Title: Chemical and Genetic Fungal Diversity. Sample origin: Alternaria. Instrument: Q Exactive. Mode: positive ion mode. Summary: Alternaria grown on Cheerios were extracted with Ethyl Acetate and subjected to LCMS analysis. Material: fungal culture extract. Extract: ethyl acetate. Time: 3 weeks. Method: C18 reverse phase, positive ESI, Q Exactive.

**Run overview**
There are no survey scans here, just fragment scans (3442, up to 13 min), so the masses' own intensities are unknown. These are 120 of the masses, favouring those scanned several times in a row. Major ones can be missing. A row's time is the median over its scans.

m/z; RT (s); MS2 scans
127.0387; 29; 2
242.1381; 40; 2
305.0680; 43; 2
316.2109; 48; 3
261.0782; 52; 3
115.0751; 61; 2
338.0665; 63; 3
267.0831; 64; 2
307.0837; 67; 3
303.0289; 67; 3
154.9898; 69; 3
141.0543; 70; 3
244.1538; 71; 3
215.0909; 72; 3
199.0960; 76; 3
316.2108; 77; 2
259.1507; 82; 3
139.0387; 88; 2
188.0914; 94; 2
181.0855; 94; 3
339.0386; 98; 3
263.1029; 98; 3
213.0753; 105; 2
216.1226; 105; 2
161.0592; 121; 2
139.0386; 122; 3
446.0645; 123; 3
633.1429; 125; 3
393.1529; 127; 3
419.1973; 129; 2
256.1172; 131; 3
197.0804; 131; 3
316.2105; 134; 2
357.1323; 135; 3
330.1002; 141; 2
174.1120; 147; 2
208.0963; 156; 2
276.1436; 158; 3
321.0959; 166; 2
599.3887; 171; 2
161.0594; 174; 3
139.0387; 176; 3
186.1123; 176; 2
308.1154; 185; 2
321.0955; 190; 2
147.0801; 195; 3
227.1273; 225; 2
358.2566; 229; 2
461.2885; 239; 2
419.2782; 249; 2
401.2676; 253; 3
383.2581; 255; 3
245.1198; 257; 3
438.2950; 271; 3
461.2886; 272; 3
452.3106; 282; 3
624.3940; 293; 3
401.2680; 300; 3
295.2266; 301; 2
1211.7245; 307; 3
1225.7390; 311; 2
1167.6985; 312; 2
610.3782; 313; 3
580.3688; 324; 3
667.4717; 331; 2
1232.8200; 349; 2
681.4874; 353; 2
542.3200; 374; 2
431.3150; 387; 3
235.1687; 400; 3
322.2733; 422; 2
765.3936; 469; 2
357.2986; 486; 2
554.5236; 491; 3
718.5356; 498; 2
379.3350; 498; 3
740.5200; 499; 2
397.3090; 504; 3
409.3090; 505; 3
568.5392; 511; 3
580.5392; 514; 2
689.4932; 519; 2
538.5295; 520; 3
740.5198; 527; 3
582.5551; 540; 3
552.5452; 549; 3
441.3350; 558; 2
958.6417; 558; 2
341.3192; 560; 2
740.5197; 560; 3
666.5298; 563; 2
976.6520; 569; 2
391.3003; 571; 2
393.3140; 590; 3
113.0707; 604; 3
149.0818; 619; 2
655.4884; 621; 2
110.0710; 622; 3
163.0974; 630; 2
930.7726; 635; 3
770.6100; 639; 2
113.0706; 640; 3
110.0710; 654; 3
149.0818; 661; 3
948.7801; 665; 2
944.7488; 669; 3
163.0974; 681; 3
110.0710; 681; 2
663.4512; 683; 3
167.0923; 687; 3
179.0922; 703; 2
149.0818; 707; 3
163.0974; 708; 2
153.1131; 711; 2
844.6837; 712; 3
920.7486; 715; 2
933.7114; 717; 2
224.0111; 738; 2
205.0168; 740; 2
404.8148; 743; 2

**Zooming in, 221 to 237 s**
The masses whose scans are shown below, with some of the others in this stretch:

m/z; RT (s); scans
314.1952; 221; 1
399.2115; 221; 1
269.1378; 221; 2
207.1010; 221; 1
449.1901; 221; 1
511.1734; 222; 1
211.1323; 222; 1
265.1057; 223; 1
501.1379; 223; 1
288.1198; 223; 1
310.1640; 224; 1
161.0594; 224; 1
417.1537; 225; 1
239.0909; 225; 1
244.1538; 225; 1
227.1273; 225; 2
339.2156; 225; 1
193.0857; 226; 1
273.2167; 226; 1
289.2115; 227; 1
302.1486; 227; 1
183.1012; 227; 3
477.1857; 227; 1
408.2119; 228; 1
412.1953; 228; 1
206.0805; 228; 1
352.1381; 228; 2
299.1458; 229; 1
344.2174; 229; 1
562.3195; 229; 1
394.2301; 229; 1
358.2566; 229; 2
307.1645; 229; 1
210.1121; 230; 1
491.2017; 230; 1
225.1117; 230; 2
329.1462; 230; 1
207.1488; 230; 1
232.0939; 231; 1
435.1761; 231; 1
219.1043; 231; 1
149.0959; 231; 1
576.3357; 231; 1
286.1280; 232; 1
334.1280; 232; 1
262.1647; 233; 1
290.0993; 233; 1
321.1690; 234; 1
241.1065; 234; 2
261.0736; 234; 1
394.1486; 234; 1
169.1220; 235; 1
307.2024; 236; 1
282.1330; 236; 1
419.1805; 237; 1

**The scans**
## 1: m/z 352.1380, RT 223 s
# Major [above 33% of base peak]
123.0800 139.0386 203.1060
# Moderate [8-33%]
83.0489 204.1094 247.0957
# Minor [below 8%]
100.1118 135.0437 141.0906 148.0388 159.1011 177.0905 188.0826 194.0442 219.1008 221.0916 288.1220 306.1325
Tentative composition C17H22NO7+. Confidence 0.89.

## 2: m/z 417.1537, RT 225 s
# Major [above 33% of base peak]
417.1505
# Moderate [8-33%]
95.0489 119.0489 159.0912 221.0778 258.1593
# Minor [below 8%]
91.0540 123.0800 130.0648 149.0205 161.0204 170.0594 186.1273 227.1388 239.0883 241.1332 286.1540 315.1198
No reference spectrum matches. No confident formula. Low-mass fragments fit 159.0912 C10H11N2+, 130.0648 C9H8N+, 123.0800 C8H11O+, 95.0489 C6H7O+, 91.0540 C7H7+. Commonly read as 159.0912 (tryptophan immonium), 130.0648 (indole methylene), 91.0540 (benzyl or tropylium), though other structures fit.

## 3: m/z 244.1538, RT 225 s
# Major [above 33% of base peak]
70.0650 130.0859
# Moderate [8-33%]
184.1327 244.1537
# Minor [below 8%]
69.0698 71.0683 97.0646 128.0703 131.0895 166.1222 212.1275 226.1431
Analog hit: 3-hydroxypentanoyl proline | CCC(O)CC(=O)N1CCCC1C(=O)O | [M+H]+ | delta +28.0313 | +C2H4. So [M+H]+ of C12H21NO4. The scaffold is a hypothesis.

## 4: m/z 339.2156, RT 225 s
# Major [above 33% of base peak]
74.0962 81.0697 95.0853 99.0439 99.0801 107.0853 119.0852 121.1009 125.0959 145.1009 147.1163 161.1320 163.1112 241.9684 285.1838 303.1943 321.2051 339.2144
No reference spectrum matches. No confident formula. Precursor loses H2O to 321.2051, 2 H2O to 303.1943, 3 H2O to 285.1838. Low-mass fragments fit 161.1320 C12H17+, 145.1009 C11H13+, 125.0959 C8H13O+, 107.0853 C8H11+, 99.0439 C5H7O2+.

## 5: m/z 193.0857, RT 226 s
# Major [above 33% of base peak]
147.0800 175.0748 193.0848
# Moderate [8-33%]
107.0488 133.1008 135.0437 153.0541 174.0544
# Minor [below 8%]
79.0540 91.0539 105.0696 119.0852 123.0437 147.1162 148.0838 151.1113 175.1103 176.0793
Ion C11H13O3+, likely [M+H]+ of C11H12O3; structure open. Confidence 0.93.
Possible structures for C11H12O3 [M+H]+ (probability): 5-Methylmellein, Cc1ccc(O)c2c1CC(C)OC2=O (13%); 8-methoxy-3-methyl-3,4-dihydro-1H-2-benzopyran-1-one, COc1cccc2c1C(=O)OC(C)C2 (13%); 8-hydroxy-3,7-dimethyl-3,4-dihydroisochromen-1-one, Cc1ccc2c(c1O)C(=O)OC(C)C2 (5%); 8-hydroxy-3,6-dimethyl-3,4-dihydroisochromen-1-one, Cc1cc(O)c2c(c1)CC(C)OC2=O (5%); none of these (64%)

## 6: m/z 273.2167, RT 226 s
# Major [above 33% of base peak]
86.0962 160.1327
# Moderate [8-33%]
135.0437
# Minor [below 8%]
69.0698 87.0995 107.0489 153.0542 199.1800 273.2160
Ion C14H29N2O3+, likely [M+H]+ of C14H28N2O3; structure open. Confidence 0.99. Class: Carboxylic acids and derivatives.

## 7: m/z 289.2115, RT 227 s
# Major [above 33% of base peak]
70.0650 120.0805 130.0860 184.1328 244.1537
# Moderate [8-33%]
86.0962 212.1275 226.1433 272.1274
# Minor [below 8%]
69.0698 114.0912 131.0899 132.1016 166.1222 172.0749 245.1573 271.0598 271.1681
Tentative composition C14H29N2O4+. Confidence 0.59.

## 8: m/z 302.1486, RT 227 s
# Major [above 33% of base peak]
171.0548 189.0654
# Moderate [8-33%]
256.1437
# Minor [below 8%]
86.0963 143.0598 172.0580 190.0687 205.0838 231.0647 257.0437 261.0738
Ion C16H20N3O3+, likely [M+H]+ of C16H19N3O3; structure open. Confidence 0.98.

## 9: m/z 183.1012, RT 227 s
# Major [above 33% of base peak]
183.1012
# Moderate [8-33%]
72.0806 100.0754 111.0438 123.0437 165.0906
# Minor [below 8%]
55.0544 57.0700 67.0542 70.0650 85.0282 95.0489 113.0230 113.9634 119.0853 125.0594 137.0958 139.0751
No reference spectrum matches. No confident formula. Precursor loses H2O to 165.0906, CH2O2 to 137.0958, CH2O2 + H2O to 119.0853. Low-mass fragments fit 139.0751 C8H11O2+, 123.0437 C7H7O2+, 113.0230 C5H5O3+, 111.0438 C6H7O2+, 72.0806 C4H10N+.

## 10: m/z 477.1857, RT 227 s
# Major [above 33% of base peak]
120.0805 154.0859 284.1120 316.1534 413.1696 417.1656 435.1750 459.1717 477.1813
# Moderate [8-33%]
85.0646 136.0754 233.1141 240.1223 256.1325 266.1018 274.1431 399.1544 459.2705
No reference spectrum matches. No confident formula. Precursor loses C2H2O to 435.1750, C2H4O2 to 417.1656, CH2O2 + H2O to 413.1696. Low-mass fragments fit 154.0859 C8H12NO2+, 136.0754 C8H10NO+, 120.0805 C8H10N+, 85.0646 C5H9O+. Commonly read as 136.0754 (tyrosine immonium), 120.0805 (phenylalanine immonium), though other structures fit.

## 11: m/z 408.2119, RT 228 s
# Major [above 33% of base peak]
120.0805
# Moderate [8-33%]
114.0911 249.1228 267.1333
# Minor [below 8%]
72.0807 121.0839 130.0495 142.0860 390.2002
Ion C20H30N3O6+, likely [M+H]+ of C20H29N3O6; structure open. Confidence 0.99. Class: Polypeptides.
Possible structures for C20H29N3O6 [M+H]+ (probability): CC(=O)NC(C(=O)NC(Cc1ccccc1)C(=O)NC(C(=O)O)C(C)O)C(C)C (in silico) (15%); none of these (85%)

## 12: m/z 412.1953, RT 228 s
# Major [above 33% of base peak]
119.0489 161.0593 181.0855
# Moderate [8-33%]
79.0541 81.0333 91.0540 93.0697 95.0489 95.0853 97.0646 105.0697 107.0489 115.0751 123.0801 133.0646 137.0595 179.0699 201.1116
Ion C20H30NO8+, likely [M+NH4]+ of C20H26O8; structure open. Confidence 0.99.
Possible structures for C20H26O8 [M+NH4]+ (probability): CC(=O)CC1CCC(=O)C=CC(=O)OC(CC(C)=O)CCC(O)C=CC(=O)O1 (22%); none of these (78%)

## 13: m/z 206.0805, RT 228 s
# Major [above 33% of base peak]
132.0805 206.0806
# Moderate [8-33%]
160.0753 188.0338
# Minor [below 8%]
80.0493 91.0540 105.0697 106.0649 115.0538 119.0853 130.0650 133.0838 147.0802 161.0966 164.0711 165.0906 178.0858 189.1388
Ion formula C11H12NO3+; adduct and structure open. Confidence 0.99.

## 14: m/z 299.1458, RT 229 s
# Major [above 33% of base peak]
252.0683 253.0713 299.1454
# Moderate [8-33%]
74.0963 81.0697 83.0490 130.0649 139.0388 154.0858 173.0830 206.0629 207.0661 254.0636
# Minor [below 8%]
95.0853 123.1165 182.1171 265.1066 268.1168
Tentative composition C13H24NaO6+. Another ion of the same compound would help confirm this. Some main peaks are unassigned, so the spectrum may be mixed.

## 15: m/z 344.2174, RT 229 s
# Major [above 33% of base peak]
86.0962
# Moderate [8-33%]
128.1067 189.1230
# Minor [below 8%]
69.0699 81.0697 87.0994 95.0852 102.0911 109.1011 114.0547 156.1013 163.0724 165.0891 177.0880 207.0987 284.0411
Ion C16H30N3O5+, likely [M+H]+ of C16H29N3O5; structure open. Confidence 0.83.

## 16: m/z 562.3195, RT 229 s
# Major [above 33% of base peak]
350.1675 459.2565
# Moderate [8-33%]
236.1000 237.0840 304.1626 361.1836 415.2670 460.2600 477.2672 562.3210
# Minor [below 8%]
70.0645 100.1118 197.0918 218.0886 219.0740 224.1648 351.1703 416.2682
Ion C26H45N5NaO7+, likely [M+Na]+ of C26H45N5O7; structure open. Confidence 0.81.

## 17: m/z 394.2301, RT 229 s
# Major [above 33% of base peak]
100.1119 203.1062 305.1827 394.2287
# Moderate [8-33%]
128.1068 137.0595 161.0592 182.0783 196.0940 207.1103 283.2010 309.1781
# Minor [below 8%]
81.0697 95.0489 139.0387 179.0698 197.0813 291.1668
Ion C18H33N3NaO5+, likely [M+Na]+ of C18H33N3O5; structure open. Confidence 0.88. Class: Carboxylic acids and derivatives. A better scan would help confirm this.

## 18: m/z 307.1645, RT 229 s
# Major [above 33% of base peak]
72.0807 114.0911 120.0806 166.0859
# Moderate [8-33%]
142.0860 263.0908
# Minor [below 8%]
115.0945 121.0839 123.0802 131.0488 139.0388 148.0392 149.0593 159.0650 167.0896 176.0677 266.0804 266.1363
[M+H]+ of C16H22N2O4; a weak lead is Acetyl-valyl-phenylalanine, CC(=O)NC(C(=O)NC(Cc1ccccc1)C(=O)O)C(C)C or something close to it. Confidence 0.55. Class: Carboxylic acids and derivatives.

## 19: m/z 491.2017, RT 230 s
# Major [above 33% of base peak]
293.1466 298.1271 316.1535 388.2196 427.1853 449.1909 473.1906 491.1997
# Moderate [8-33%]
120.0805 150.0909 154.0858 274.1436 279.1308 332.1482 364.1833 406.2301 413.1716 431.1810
Tentative composition C24H31N2O9+. Confidence 0.56.

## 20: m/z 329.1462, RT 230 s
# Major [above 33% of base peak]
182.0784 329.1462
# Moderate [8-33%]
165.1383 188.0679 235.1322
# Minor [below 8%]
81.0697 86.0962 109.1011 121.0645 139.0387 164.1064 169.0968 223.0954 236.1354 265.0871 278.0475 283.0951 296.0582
Comes out with scan 18, and the two masses fit one molecule, C16H22N2O4, as [M+H]+ there and [M+Na]+ here. The ion is then C16H22N2NaO4+.

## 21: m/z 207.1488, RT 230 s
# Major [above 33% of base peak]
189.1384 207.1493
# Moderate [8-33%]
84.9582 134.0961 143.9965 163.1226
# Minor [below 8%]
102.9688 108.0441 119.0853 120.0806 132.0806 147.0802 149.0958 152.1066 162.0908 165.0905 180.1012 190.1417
Ion C12H19N2O+, likely [M+H]+ of C12H18N2O; structure open. Confidence 0.72.

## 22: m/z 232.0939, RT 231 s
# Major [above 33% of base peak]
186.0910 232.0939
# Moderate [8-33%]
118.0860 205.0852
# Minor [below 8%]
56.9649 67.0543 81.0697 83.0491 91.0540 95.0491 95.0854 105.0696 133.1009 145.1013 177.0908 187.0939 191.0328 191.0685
Ion formula C11H15NNaO3+; adduct and structure open. Another ion of the same compound would help confirm this.

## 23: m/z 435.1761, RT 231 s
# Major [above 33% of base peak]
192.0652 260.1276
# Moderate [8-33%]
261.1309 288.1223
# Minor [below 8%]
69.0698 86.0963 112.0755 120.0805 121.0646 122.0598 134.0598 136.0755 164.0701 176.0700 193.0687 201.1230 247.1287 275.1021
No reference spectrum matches. No confident formula. Low-mass fragments fit 122.0598 C7H8NO+, 86.0963 C5H12N+, 69.0698 C5H9+.

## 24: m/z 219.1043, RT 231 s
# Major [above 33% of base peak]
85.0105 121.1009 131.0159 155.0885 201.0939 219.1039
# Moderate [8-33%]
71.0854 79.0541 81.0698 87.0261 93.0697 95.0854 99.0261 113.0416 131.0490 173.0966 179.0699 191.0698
Ion formula C10H19O3S+; adduct and structure open. Confidence 0.96.

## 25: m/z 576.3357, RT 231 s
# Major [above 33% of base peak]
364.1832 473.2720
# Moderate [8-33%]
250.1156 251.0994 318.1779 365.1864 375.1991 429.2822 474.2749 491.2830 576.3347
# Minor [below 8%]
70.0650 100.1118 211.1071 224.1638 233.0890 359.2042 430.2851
Ion C27H47N5NaO7+, likely [M+Na]+ of C27H47N5O7; structure open. Confidence 0.81.

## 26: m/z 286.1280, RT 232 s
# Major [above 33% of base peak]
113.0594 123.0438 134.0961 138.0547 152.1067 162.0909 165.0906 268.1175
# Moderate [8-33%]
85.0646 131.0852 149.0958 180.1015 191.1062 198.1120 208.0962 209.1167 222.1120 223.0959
Ion C13H20NO6+, likely [M+H]+ of C13H19NO6; structure open. Confidence 0.95.

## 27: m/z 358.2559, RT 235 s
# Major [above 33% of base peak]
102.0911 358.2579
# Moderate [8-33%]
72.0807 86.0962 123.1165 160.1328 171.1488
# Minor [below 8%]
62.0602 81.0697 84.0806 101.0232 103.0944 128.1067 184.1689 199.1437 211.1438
Tentative composition C19H36NO5+. Confidence 0.61.
Possible structures for C19H35NO5 [M+H]+ (probability): CCCCOC(=O)CCC(=O)OC1CC(C)(C)N(CCO)C(C)(C)C1 (in silico) (12%); none of these (88%)

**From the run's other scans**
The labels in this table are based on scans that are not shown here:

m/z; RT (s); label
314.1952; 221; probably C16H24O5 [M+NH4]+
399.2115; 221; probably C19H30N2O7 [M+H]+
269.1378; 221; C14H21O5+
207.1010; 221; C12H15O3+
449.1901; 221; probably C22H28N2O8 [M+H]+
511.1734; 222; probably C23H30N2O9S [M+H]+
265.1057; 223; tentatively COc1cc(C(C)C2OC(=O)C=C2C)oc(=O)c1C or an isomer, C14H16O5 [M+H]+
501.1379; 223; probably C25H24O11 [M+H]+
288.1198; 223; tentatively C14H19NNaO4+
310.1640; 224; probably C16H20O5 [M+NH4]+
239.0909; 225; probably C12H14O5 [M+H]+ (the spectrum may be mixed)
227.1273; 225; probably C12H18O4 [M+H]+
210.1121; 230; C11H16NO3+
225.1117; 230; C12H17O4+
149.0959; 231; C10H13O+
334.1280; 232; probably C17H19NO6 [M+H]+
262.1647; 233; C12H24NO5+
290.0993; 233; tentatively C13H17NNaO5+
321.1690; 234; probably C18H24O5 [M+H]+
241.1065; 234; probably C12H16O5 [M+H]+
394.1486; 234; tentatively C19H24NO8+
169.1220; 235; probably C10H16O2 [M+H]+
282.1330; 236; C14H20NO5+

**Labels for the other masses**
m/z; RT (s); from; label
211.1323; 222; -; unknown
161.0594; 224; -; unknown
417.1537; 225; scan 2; unknown
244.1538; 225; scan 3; probably C12H21NO4 [M+H]+
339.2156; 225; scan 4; unknown
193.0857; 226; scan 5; probably C11H12O3 [M+H]+
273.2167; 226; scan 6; probably C14H28N2O3 [M+H]+
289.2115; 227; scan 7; tentatively C14H29N2O4+
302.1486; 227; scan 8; probably C16H19N3O3 [M+H]+
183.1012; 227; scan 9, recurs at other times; unknown (perhaps background, or a peak's tail)
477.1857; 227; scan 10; unknown
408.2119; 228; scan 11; probably C20H29N3O6 [M+H]+
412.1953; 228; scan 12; probably C20H26O8 [M+NH4]+
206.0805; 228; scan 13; C11H12NO3+
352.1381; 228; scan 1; tentatively C17H22NO7+
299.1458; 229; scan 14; tentatively C13H24NaO6+ (the spectrum may be mixed)
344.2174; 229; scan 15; probably C16H29N3O5 [M+H]+
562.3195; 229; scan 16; probably C26H45N5O7 [M+Na]+
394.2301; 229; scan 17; probably C18H33N3O5 [M+Na]+
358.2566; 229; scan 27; tentatively C19H36NO5+
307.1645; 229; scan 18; tentatively Acetyl-valyl-phenylalanine or an isomer, C16H22N2O4 [M+H]+
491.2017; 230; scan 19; tentatively C24H31N2O9+
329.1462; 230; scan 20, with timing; probably [M+Na]+ of the molecule that gives 307.1645 (tentatively Acetyl-valyl-phenylalanine or an isomer)
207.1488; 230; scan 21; probably C12H18N2O [M+H]+
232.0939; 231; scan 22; probably C11H15NNaO3+
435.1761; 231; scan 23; unknown
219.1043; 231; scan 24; C10H19O3S+
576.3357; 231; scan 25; probably C27H47N5O7 [M+Na]+
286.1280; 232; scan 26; probably C13H19NO6 [M+H]+
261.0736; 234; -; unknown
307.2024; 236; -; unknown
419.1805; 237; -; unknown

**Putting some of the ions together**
- At 229 s, 2 masses probably come from one molecule, tentatively Acetyl-valyl-phenylalanine or an isomer (C16H22N2O4): 307.1645 [M+H]+ and 329.1462 [M+Na]+.